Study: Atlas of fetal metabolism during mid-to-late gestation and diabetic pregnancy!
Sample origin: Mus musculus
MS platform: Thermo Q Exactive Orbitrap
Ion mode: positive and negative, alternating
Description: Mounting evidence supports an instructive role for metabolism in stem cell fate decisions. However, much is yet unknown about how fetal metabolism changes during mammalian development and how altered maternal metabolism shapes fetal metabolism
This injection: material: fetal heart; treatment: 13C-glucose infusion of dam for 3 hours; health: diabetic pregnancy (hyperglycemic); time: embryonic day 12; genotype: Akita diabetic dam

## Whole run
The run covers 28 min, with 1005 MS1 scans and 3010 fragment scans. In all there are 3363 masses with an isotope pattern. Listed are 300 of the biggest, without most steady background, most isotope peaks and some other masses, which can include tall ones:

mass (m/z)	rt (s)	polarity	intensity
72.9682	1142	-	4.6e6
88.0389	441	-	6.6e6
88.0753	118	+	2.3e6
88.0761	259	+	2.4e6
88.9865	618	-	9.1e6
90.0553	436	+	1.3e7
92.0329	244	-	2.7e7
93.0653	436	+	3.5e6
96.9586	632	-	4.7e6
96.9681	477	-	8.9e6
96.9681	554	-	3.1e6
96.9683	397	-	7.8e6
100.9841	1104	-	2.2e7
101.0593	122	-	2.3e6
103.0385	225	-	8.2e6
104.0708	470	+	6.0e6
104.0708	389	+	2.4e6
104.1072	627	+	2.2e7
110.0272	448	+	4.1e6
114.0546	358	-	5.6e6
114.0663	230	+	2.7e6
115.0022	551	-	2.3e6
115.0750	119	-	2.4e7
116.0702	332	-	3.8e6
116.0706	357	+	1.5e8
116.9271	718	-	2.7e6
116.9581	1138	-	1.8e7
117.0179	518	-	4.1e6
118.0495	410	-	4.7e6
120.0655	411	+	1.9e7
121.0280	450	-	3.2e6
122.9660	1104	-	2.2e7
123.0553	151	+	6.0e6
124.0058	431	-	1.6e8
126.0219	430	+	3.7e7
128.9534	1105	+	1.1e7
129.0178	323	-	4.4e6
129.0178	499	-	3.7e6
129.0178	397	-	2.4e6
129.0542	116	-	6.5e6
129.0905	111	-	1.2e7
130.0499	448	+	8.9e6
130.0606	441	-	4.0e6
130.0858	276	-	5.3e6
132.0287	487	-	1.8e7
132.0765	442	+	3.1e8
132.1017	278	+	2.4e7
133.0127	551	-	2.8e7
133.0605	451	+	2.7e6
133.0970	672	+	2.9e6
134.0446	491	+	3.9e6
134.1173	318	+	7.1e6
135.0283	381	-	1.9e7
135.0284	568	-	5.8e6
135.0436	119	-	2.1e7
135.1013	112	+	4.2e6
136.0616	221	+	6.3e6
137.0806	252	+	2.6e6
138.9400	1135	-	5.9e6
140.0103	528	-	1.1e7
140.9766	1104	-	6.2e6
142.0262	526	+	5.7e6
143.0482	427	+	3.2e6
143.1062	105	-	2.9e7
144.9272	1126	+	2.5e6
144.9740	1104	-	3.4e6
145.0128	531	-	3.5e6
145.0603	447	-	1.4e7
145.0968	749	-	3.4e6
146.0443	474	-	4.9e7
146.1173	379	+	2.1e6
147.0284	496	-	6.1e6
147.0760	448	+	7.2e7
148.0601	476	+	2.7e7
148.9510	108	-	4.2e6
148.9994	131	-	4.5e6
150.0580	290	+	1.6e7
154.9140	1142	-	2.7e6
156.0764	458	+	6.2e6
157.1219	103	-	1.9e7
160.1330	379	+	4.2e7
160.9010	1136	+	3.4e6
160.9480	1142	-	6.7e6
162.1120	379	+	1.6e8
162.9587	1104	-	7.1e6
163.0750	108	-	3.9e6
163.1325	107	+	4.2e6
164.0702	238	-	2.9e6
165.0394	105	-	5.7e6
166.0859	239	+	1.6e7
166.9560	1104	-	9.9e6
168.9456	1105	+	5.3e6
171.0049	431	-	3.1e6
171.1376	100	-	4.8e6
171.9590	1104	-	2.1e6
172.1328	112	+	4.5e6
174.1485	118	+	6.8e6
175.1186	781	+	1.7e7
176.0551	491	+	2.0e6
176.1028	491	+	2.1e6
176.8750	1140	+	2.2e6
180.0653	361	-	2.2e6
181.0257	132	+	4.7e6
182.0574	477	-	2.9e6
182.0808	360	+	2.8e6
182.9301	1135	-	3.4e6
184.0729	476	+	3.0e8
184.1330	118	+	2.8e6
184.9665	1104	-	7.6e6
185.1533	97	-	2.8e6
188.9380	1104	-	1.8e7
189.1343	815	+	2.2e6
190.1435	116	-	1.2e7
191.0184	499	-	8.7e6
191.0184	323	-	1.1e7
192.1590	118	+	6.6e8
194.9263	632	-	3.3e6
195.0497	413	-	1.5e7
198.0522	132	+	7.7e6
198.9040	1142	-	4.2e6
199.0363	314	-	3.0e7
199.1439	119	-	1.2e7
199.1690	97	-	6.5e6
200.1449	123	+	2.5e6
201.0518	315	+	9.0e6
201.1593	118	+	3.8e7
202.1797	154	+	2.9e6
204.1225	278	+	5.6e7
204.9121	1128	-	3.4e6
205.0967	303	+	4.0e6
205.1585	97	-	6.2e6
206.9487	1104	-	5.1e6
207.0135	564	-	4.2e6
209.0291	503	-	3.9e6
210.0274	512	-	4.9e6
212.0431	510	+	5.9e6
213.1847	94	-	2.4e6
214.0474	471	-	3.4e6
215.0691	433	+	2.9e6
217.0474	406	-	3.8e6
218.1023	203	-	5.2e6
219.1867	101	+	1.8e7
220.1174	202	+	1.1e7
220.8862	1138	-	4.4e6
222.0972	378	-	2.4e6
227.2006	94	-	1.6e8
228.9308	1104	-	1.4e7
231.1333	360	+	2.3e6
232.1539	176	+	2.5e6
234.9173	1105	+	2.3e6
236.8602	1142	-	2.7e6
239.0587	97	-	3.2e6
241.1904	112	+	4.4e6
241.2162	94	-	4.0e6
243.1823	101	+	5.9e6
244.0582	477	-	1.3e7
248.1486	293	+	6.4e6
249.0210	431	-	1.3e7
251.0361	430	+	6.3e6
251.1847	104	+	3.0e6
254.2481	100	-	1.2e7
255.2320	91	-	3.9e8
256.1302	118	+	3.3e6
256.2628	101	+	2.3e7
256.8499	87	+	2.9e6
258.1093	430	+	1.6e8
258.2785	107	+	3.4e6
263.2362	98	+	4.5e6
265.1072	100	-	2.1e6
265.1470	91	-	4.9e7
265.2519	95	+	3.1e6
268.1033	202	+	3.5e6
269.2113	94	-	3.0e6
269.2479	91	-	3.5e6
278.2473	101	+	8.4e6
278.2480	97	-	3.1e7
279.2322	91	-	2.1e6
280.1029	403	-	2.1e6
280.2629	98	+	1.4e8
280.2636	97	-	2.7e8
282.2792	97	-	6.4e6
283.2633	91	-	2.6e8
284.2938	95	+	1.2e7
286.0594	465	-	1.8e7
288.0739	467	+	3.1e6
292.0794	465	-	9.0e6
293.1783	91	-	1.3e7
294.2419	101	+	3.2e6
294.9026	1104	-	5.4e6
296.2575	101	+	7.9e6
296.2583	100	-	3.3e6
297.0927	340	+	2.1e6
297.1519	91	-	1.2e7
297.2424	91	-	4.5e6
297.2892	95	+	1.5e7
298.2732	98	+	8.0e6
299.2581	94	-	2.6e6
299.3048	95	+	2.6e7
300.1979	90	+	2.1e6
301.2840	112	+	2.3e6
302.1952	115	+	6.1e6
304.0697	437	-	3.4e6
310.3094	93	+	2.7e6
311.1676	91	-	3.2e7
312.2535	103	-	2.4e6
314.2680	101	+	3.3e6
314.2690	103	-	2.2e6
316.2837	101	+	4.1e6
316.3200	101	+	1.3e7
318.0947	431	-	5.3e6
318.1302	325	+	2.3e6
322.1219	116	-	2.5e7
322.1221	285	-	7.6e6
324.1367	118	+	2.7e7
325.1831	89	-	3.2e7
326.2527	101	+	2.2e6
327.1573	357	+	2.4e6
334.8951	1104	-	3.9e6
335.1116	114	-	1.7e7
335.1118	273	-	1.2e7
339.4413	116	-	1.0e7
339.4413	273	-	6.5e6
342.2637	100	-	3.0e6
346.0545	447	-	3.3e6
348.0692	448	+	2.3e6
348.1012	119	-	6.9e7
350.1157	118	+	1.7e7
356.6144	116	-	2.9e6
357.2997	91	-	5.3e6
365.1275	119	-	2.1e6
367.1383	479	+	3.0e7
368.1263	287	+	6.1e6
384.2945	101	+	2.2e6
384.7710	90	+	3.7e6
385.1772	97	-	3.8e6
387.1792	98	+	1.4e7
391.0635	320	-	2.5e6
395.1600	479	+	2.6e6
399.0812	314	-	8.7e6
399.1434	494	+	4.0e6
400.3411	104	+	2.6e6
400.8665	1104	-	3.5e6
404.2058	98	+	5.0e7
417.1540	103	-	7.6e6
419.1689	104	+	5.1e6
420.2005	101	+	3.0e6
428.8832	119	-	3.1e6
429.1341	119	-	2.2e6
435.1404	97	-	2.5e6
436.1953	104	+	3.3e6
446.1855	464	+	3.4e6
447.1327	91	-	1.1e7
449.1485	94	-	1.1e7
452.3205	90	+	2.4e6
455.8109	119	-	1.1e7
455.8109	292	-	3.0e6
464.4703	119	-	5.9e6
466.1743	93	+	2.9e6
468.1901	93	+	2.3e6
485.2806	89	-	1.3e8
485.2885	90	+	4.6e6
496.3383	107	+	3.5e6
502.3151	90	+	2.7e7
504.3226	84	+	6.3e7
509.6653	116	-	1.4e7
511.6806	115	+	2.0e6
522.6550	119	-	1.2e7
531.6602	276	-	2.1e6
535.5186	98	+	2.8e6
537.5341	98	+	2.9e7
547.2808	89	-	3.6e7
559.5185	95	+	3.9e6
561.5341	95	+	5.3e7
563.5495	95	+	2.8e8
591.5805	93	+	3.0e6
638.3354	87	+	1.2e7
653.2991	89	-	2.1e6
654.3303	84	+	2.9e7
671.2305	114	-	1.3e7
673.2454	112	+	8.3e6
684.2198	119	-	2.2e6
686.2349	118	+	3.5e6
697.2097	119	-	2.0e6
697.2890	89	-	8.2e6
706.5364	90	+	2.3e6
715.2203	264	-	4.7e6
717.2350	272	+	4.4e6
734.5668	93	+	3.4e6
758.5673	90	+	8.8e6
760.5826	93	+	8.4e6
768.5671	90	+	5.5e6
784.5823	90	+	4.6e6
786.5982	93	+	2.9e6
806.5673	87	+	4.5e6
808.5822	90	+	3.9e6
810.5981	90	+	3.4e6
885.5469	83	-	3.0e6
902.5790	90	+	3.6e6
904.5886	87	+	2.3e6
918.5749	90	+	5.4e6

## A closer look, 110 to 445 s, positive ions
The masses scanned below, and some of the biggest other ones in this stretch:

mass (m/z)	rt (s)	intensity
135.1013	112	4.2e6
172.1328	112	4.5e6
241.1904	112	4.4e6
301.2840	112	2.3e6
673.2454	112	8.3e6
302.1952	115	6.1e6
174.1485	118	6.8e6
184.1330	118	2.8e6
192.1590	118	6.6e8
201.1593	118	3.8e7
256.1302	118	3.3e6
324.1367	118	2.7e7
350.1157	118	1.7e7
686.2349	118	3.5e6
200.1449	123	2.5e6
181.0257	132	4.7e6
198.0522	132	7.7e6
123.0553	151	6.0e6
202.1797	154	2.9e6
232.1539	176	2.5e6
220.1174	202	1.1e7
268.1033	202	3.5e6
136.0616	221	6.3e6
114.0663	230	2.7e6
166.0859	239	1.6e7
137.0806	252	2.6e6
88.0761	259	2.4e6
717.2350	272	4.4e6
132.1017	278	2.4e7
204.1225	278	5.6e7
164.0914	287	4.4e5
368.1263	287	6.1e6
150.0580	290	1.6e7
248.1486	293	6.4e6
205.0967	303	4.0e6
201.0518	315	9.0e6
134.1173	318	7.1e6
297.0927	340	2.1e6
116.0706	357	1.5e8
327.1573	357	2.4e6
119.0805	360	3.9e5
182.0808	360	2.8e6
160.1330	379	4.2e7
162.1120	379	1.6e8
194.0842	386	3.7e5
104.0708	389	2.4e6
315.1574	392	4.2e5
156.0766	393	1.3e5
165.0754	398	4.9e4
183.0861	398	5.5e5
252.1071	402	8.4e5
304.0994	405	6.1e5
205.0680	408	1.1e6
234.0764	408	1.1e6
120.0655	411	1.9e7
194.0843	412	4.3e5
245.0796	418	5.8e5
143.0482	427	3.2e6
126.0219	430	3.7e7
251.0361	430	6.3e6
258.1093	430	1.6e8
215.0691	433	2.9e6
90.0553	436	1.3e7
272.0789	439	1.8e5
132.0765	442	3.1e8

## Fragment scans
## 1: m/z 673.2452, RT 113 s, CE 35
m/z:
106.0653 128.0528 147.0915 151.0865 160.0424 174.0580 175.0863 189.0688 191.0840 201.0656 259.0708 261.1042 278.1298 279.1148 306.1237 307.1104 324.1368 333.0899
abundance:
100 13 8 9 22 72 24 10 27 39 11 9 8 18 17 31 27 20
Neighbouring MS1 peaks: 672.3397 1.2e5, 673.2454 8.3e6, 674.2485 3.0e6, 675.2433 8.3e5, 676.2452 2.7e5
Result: Tentatively CC1(C)SC(CNC(=O)C(NC(=O)C(NC(=O)C(N)c2ccccc2)C2NC(C(=O)O)C(C)(C)S2)c2ccccc2)NC1C(=O)O or a related isomer (C31H40N6O7S2, [M+H]+). Class: Carboxylic acids and derivatives.
Ranked candidates for C31H40N6O7S2 [M+H]+: CC1(C)SC(CNC(=O)C(NC(=O)C(NC(=O)C(N)c2ccccc2)C2NC(C(=O)O)C(C)(C)S2)c2ccccc2)NC1C(=O)O: 41%; other: 59%
Peaks: 106.0653 = C7H8N+; 128.0528 = C6H10NS+; 147.0915 = C9H11N2+; 151.0865 = C8H11N2O+; 160.0424 = C6H10NO2S+; 174.0580 = C7H12NO2S+; 175.0863 = C10H11N2O+; 189.0688 = C7H13N2O2S+

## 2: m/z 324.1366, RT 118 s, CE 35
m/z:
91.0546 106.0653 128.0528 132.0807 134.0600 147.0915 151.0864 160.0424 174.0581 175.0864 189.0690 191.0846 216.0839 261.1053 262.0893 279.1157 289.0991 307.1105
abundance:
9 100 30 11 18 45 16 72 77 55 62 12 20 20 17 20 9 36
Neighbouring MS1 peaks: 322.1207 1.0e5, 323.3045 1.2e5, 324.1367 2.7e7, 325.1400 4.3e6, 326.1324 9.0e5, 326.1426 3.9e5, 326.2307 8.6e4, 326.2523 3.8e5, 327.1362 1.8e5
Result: [M+H]+ of C15H21N3O3S, probably CC1(C)SC(CNC(=O)C(N)c2ccccc2)NC1C(=O)O.
Ranked candidates for C15H21N3O3S [M+H]+: CC1(C)SC(CNC(=O)C(N)c2ccccc2)NC1C(=O)O: 71%; other: 29%
Peaks: 91.0546 = C7H7+ benzyl/tropylium; 106.0653 = C7H8N+; 128.0528 = C6H10NS+; 132.0807 = C9H10N+; 134.0600 = C8H8NO+; 147.0915 = C9H11N2+; 151.0864 = C8H11N2O+; 160.0424 = C6H10NO2S+; 174.0581 = C7H12NO2S+; 175.0864 = C10H11N2O+; 189.0690 = C7H13N2O2S+; 191.0846 = C7H15N2O2S+; 216.0839 = C13H14NS+; 261.1053 = C14H17N2OS+ loss of CH5NO2; 262.0893 = C14H16NO2S+ loss of CH6N2O; 279.1157 = C14H19N2O2S+ loss of CH3NO; 307.1105 = C15H19N2O3S+ loss of NH3

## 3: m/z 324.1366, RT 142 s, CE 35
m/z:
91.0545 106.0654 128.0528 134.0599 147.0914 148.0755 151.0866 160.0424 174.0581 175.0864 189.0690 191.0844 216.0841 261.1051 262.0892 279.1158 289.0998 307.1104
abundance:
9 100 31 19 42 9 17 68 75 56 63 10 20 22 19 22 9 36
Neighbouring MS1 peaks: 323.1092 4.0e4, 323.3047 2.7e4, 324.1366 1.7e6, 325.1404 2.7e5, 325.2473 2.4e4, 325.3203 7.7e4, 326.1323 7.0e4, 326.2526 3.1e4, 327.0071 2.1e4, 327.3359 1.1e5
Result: [M+H]+ of C15H21N3O3S, probably CC1(C)SC(CNC(=O)C(N)c2ccccc2)NC1C(=O)O. Class: Carboxylic acids and derivatives.
Ranked candidates for C15H21N3O3S [M+H]+: CC1(C)SC(CNC(=O)C(N)c2ccccc2)NC1C(=O)O: 71%; other: 29%
Peaks: 91.0545 = C7H7+ benzyl/tropylium; 106.0654 = C7H8N+; 128.0528 = C6H10NS+; 134.0599 = C8H8NO+; 147.0914 = C9H11N2+; 148.0755 = C9H10NO+; 151.0866 = C8H11N2O+; 160.0424 = C6H10NO2S+; 174.0581 = C7H12NO2S+; 175.0864 = C10H11N2O+; 189.0690 = C7H13N2O2S+; 191.0844 = C7H15N2O2S+; 216.0841 = C13H14NS+; 261.1051 = C14H17N2OS+ loss of CH5NO2; 262.0892 = C14H16NO2S+ loss of CH6N2O; 279.1158 = C14H19N2O2S+ loss of CH3NO; 289.0998 = C15H17N2O2S+ loss of H2O + NH3; 307.1104 = C15H19N2O3S+ loss of NH3

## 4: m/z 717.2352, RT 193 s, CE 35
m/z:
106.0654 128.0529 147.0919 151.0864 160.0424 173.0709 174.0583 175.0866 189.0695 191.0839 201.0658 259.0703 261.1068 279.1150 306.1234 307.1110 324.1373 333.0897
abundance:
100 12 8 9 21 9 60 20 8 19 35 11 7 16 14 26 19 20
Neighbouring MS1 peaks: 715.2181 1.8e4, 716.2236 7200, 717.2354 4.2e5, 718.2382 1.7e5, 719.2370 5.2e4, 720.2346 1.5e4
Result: Tentatively CC1(C)SC(CN(C(=O)O)C(=O)C(NC(=O)C(NC(=O)C(N)c2ccccc2)C2NC(C(=O)O)C(C)(C)S2)c2ccccc2)NC1C(=O)O or a related isomer (C32H40N6O9S2, [M+H]+). Class: Carboxylic acids and derivatives.
Ranked candidates for C32H40N6O9S2 [M+H]+: CC1(C)SC(CN(C(=O)O)C(=O)C(NC(=O)C(NC(=O)C(N)c2ccccc2)C2NC(C(=O)O)C(C)(C)S2)c2ccccc2)NC1C(=O)O: 23%; CC1(C)SC(C(NC(=O)C(NC(=O)C(NC(=O)C(N)c2ccccc2)C2NC(C(=O)O)C(C)(C)S2)c2ccccc2)C(=O)O)NC1C(=O)O: 16%; other: 61%
Peaks: 106.0654 = C7H8N+; 128.0529 = C6H10NS+; 147.0919 = C9H11N2+; 151.0864 = C8H11N2O+; 160.0424 = C6H10NO2S+; 173.0709 = C10H9N2O+; 174.0583 = C7H12NO2S+; 175.0866 = C10H11N2O+; 259.0703 = C5H15N4O6S+; 261.1068 = C14H17N2OS+

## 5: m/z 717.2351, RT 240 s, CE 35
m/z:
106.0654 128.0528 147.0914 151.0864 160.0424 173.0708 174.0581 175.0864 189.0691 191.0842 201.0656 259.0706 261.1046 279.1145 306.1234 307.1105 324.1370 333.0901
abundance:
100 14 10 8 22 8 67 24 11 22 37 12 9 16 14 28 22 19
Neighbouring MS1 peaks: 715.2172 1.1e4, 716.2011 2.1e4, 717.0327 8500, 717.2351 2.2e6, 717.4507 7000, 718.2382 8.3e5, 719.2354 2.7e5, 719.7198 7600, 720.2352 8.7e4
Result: Tentatively CC1(C)SC(CN(C(=O)O)C(=O)C(NC(=O)C(NC(=O)C(N)c2ccccc2)C2NC(C(=O)O)C(C)(C)S2)c2ccccc2)NC1C(=O)O or a related isomer (C32H40N6O9S2, [M+H]+).
Ranked candidates for C32H40N6O9S2 [M+H]+: CC1(C)SC(CN(C(=O)O)C(=O)C(NC(=O)C(NC(=O)C(N)c2ccccc2)C2NC(C(=O)O)C(C)(C)S2)c2ccccc2)NC1C(=O)O: 34%; CC1(C)SC(C(NC(=O)C(NC(=O)C(NC(=O)C(N)c2ccccc2)C2NC(C(=O)O)C(C)(C)S2)c2ccccc2)C(=O)O)NC1C(=O)O: 16%; other: 50%
Peaks: 106.0654 = C7H8N+; 128.0528 = C6H10NS+; 147.0914 = C9H11N2+; 151.0864 = C8H11N2O+; 160.0424 = C6H10NO2S+; 173.0708 = C10H9N2O+; 174.0581 = C7H12NO2S+; 175.0864 = C10H11N2O+; 189.0691 = C7H13N2O2S+; 261.1046 = C5H17N4O8+; 279.1145 = C17H15N2O2+

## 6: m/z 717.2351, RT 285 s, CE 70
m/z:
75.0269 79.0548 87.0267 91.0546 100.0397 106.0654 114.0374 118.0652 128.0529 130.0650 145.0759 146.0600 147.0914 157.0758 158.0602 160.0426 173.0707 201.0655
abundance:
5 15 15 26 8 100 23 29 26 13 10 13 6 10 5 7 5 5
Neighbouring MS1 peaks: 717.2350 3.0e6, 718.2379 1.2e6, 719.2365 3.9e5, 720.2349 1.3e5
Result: Tentative composition C32H41N6O9S2+.
Ranked candidates for C32H40N6O9S2 [M+H]+: CC1(C)SC(C(NC(=O)C(NC(=O)C(NC(=O)C(N)c2ccccc2)C2NC(C(=O)O)C(C)(C)S2)c2ccccc2)C(=O)O)NC1C(=O)O: 40%; CC1(C)SC(CN(C(=O)O)C(=O)C(NC(=O)C(NC(=O)C(N)c2ccccc2)C2NC(C(=O)O)C(C)(C)S2)c2ccccc2)NC1C(=O)O: 3%; other: 57%
Peaks: 75.0269 = C3H7S+; 79.0548 = C6H7+; 87.0267 = C4H7S+; 91.0546 = C7H7+; 100.0397 = C4H6NO2+; 106.0654 = C7H8N+; 114.0374 = C5H8NS+; 118.0652 = C8H8N+; 128.0529 = C6H10NS+; 130.0650 = C9H8N+; 145.0759 = C9H9N2+; 146.0600 = C9H8NO+; 147.0914 = C9H11N2+; 157.0758 = C10H9N2+; 158.0602 = C10H8NO+; 160.0426 = C6H10NO2S+; 173.0707 = C10H9N2O+

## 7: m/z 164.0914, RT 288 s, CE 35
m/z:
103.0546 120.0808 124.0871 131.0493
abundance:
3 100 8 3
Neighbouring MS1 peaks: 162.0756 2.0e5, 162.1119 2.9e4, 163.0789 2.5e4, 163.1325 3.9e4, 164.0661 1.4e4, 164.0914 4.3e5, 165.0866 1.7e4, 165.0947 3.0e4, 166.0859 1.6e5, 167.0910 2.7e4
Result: The ion is C6H14NO4+. A better scan would help confirm this. Much of the strong signal is not assigned to this ion.

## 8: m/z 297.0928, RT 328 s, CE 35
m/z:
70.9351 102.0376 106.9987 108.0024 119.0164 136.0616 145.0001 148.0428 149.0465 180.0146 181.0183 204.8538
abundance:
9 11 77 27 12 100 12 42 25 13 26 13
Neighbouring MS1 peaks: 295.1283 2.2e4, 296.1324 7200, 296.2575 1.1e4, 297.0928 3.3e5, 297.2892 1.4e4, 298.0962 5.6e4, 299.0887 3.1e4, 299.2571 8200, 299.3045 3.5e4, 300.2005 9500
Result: [M+H]+ of C10H20N2O4S2, probably Penicillamine disulfide, CC(C)(SSC(C)(C)C(N)C(=O)O)C(N)C(=O)O.
Ranked candidates for C10H20N2O4S2 [M+H]+: Penicillamine disulfide, CC(C)(SSC(C)(C)C(N)C(=O)O)C(N)C(=O)O: 72%; CCNC(CSSCC(NCC)C(=O)O)C(=O)O (in silico): 3%; other: 25%
Peaks: 102.0376 = C4H8NS+; 106.9987 = C3H7S2+; 119.0164 = C4H7O2S+; 136.0616 = C4H10NO4+; 148.0428 = C5H10NO2S+; 149.0465 = C6H13S2+; 180.0146 = C5H10NO2S2+

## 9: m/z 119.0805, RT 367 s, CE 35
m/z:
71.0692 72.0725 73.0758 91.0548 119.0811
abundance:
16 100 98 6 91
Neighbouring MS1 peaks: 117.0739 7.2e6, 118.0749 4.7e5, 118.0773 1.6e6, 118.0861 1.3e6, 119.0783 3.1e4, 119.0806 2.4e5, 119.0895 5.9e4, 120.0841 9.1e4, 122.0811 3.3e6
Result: Losses from the precursor: CH2O2 to 73.0758. Small ions: 73.0758 C3H9N2+.

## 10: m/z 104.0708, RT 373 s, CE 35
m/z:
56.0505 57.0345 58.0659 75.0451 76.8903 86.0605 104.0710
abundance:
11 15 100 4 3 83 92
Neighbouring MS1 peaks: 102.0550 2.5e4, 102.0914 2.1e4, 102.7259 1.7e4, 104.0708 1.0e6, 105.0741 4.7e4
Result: [M+H]+ of C4H9NO2; best candidate, uncertain: 3-aminoisobutanoic acid, CC(CN)C(=O)O.
Ranked candidates for C4H9NO2 [M+H]+: 3-aminoisobutanoic acid, CC(CN)C(=O)O: 70%; other: 30%
Peaks: 56.0505 = C3H6N+ loss of CH4O2; 57.0345 = C3H5O+ loss of CH5NO; 58.0659 = C3H8N+ loss of CH2O2; 75.0451 = C3H7O2+ loss of CH3N; 86.0605 = C4H8NO+ loss of H2O; 104.0710 = C4H10NO2+ precursor

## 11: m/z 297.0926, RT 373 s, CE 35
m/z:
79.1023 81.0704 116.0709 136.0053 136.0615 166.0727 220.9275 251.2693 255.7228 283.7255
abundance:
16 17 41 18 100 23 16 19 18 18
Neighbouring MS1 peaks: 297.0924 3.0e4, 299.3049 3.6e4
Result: Small ions: 81.0704 C6H9+. Tentative formulas, best first: C9H17N2O9+, score 0.08.

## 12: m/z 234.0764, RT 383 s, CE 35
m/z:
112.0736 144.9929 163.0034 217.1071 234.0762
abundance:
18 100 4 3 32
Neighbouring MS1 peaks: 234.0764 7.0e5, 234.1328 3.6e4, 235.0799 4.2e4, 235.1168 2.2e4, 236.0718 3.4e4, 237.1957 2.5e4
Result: [M+Na]+ of C7H17NO4S; best candidate, uncertain: C[N+](C)(CCO)CCCS(=O)(=O)[O-].
Ranked candidates for C7H17NO4S [M+Na]+: C[N+](C)(CCO)CCCS(=O)(=O)[O-]: 59%; other: 41%
Peaks: 112.0736 = C4H11NNaO+; 144.9929 = C3H6NaO3S+ loss of C4H11NO; 234.0762 = C7H17NNaO4S+ precursor

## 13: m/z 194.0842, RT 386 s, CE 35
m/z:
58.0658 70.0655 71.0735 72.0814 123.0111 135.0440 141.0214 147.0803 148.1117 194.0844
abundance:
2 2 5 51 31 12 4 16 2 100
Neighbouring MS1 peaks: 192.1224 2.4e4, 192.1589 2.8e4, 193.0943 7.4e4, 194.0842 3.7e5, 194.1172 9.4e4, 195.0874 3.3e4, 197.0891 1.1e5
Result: Tentative composition C7H16NO3S+.
Peaks: 72.0814 = C4H10N+; 123.0111 = C3H7O3S+ loss of C4H9N; 194.0844 = C7H16NO3S+ precursor

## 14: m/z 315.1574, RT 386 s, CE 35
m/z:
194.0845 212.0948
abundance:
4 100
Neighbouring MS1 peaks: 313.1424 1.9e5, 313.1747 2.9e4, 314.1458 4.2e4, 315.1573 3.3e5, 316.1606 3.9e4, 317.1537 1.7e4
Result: Tentative formulas, best first: C13H24N4O3P+, score 0.26.

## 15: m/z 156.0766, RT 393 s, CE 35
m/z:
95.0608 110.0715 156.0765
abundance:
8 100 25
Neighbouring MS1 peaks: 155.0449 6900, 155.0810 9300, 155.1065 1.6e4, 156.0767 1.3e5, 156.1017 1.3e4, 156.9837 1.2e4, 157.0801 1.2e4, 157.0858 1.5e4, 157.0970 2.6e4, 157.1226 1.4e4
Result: C6H10N3O2+; most likely C6H9N3O2 as [M+H]+. No structure assigned.
Ranked candidates for C6H9N3O2 [M+H]+: histidine, NC(Cc1c[nH]cn1)C(=O)O: 38%; 3-(1-Pyrazolyl)-alanine, NC(Cn1cccn1)C(=O)O: 4%; Cc1ncc(N)n1CC(=O)O (in silico): 4%; other: 54%
Peaks: 95.0608 = C5H7N2+ loss of CH3NO2; 110.0715 = C5H8N3+ loss of CH2O2; 156.0765 = C6H10N3O2+ precursor

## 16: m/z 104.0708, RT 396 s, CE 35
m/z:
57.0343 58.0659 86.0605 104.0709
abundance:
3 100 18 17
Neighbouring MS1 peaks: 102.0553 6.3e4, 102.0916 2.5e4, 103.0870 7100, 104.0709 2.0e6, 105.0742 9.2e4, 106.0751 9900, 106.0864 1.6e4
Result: [M+H]+ of C4H9NO2, probably 3-aminoisobutanoic acid, CC(CN)C(=O)O.
Ranked candidates for C4H9NO2 [M+H]+: 3-aminoisobutanoic acid, CC(CN)C(=O)O: 70%; other: 30%
Peaks: 58.0659 = C3H8N+ loss of CH2O2; 86.0605 = C4H8NO+ loss of H2O; 104.0709 = C4H10NO2+ precursor

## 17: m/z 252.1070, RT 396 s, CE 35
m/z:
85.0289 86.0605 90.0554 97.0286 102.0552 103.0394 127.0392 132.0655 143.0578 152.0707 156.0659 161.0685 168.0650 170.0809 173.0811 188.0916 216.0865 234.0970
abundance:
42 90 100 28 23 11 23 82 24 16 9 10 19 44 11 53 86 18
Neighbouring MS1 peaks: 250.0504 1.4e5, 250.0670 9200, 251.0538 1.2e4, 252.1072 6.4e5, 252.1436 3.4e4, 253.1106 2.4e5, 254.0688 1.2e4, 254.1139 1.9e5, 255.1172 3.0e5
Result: Losses from the precursor: H2O to 234.0970, 2 H2O to 216.0865, CH2O2 + H2O to 188.0916, C6H10O5 to 90.0554. Small ions: 132.0655 C5H10NO3+, 103.0394 C4H7O3+, 102.0552 C4H8NO2+, 97.0286 C5H5O2+, 90.0554 C3H8NO2+, 86.0605 C4H8NO+, 85.0289 C4H5O2+.

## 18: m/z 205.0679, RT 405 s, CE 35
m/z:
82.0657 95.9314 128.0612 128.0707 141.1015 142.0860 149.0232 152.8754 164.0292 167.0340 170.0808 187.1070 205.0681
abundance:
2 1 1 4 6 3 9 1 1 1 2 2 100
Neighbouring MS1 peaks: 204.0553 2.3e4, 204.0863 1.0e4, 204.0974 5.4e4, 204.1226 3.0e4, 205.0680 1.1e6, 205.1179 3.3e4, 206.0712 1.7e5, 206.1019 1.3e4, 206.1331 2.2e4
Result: Tentative composition C6H14NaO6+.

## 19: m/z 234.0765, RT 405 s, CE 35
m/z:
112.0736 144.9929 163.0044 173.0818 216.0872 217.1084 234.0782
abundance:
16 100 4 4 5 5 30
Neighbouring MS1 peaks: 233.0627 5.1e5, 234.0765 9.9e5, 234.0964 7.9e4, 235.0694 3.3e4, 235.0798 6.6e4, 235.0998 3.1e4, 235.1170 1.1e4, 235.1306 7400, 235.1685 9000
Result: [M+Na]+ of C7H17NO4S; best candidate, uncertain: C[N+](C)(CCO)CCCS(=O)(=O)[O-]. Class: Organic sulfonic acids and derivatives.
Ranked candidates for C7H17NO4S [M+Na]+: C[N+](C)(CCO)CCCS(=O)(=O)[O-]: 53%; other: 47%
Peaks: 112.0736 = C4H11NNaO+; 144.9929 = C3H6NaO3S+ loss of C4H11NO; 163.0044 = C3H8NaO4S+ loss of C4H9N; 234.0782 = C7H17NNaO4S+ precursor

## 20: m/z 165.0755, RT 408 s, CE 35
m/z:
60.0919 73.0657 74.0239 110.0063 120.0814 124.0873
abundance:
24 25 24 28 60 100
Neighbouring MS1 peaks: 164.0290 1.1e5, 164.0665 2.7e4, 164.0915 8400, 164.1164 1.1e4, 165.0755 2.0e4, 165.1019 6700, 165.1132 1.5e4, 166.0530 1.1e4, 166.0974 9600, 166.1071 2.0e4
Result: Small ions: 73.0657 C4H9O+. The spectrum may be mixed.

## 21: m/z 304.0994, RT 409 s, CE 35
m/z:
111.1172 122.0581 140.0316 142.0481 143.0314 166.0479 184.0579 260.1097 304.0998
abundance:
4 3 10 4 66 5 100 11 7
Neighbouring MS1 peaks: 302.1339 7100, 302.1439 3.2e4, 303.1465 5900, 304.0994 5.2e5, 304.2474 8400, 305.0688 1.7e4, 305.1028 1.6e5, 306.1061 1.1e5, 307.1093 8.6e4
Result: Losses from the precursor: CO2 to 260.1097.

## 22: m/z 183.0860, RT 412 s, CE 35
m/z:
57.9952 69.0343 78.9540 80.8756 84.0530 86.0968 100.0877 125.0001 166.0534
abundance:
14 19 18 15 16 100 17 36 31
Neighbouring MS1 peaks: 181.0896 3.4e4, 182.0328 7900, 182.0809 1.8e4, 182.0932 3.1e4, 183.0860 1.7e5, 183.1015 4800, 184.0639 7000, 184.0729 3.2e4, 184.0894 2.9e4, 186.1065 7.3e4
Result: Small ions: 69.0343 C4H5O+.

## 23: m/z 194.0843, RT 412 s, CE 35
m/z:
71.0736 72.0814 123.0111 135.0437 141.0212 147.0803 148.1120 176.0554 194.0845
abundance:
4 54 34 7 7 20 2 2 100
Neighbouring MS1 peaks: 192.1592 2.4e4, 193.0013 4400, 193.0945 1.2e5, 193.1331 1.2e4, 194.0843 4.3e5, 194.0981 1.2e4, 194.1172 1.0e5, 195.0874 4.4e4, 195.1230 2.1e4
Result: Tentative composition C7H16NO3S+.
Peaks: 72.0814 = C4H10N+; 123.0111 = C3H7O3S+ loss of C4H9N; 194.0845 = C7H16NO3S+ precursor

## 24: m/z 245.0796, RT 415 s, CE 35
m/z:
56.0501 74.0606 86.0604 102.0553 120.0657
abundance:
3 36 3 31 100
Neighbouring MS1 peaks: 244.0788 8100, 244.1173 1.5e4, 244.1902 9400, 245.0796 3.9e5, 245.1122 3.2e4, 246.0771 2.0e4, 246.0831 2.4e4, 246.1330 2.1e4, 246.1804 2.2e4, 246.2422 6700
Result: Small ions: 120.0657 C4H10NO3+, 102.0553 C4H8NO2+, 74.0606 C3H8NO+. Tentative formulas, best first: C6H17N2O6S+, score 0.49.

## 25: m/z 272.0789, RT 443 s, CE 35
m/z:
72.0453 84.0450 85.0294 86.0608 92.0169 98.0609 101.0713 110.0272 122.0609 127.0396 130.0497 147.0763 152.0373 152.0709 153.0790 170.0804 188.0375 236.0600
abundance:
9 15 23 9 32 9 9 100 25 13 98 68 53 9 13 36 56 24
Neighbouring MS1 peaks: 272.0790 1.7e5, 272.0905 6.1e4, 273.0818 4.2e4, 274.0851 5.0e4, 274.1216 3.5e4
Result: Losses from the precursor: 2 H2O to 236.0600, C6H10O5 to 110.0272, C6H12O6 to 92.0169. Small ions: 152.0709 C8H10NO2+, 130.0497 C5H8NO3+, 127.0396 C6H7O3+, 122.0609 C7H8NO+, 101.0713 C4H9N2O+, 98.0609 C5H8NO+, 86.0608 C4H8NO+, 85.0294 C4H5O2+, 84.0450 C4H6NO+, 72.0453 C3H6NO+.

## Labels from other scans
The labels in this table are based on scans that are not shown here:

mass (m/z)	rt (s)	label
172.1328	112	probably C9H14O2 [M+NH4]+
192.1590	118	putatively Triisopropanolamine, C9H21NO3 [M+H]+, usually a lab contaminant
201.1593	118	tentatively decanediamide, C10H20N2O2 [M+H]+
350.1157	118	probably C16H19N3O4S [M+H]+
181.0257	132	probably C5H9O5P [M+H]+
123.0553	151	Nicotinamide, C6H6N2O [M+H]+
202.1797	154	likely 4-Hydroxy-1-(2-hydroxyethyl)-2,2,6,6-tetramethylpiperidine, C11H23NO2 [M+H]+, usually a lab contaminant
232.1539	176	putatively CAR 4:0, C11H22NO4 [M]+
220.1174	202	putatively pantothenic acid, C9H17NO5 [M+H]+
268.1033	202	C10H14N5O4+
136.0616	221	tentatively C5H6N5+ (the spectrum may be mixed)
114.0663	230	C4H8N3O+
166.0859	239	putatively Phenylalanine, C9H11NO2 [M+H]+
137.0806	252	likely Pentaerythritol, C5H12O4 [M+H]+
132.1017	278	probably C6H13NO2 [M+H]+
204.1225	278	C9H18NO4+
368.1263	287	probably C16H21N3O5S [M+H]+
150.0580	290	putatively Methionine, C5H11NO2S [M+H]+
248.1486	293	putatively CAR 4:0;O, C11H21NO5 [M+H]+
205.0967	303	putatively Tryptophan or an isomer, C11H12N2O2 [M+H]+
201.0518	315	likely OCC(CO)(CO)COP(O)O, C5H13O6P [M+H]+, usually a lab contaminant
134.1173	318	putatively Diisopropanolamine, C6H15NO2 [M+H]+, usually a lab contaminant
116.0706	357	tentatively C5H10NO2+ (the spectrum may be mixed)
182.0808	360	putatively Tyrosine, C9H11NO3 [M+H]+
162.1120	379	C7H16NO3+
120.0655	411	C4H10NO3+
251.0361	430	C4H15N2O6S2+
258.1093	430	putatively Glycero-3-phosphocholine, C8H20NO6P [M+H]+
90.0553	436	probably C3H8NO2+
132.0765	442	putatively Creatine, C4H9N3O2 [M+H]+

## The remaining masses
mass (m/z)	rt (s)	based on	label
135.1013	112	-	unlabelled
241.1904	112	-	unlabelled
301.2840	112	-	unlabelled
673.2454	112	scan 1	tentatively CC1(C)SC(CNC(=O)C(NC(=O)C(NC(=O)C(N)c2ccccc2)C2NC(C(=O)O)C(C)(C)S2)c2ccccc2)NC1C(=O)O or an isomer, C31H40N6O7S2 [M+H]+
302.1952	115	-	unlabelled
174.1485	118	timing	probably [M+H-H2O]+ of the molecule that gives 192.1590 (putatively Triisopropanolamine), usually a lab contaminant
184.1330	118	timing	probably [M+H-NH3]+ of the molecule that gives 201.1593 (tentatively decanediamide)
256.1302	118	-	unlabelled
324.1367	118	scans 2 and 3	likely CC1(C)SC(CNC(=O)C(N)c2ccccc2)NC1C(=O)O, C15H21N3O3S [M+H]+
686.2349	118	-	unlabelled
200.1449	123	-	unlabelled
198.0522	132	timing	probably [M+NH4]+ of the molecule that gives 181.0257 (C5H9O5P)
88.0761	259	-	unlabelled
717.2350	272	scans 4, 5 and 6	tentatively CC1(C)SC(CN(C(=O)O)C(=O)C(NC(=O)C(NC(=O)C(N)c2ccccc2)C2NC(C(=O)O)C(C)(C)S2)c2ccccc2)NC1C(=O)O or an isomer, C32H40N6O9S2 [M+H]+
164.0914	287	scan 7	probably C6H14NO4+ (the spectrum may be mixed)
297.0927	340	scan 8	likely Penicillamine disulfide, C10H20N2O4S2 [M+H]+
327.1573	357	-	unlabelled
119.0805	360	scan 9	unlabelled
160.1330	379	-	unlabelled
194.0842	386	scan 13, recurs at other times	tentatively C7H16NO3S+ (perhaps background, or a peak's tail)
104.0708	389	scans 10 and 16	likely 3-aminoisobutanoic acid, C4H9NO2 [M+H]+
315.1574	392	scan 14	unlabelled
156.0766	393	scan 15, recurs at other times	probably C6H9N3O2 [M+H]+ (perhaps background, or a peak's tail)
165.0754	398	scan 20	unlabelled
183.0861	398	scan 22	unlabelled
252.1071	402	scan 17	unlabelled
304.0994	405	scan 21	unlabelled
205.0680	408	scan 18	tentatively C6H14NaO6+
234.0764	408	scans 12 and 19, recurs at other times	tentatively C[N+](C)(CCO)CCCS(=O)(=O)[O-], C7H17NO4S [M+Na]+, usually a lab contaminant (perhaps background, or a peak's tail)
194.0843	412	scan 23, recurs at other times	tentatively C7H16NO3S+ (perhaps background, or a peak's tail)
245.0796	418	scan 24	unlabelled
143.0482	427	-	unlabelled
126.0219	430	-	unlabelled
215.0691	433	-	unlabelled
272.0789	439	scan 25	unlabelled

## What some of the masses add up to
- At 118 s, 2 masses probably come from one molecule, putatively Triisopropanolamine (C9H21NO3), usually a lab contaminant: 192.1590 [M+H]+ and 174.1485 [M+H-H2O]+.
- At 118 s, 2 masses probably come from one molecule, tentatively decanediamide (C10H20N2O2): 201.1593 [M+H]+ and 184.1330 [M+H-NH3]+.
- At 132 s, 2 masses probably come from one molecule, C5H9O5P: 181.0257 [M+H]+ and 198.0522 [M+NH4]+.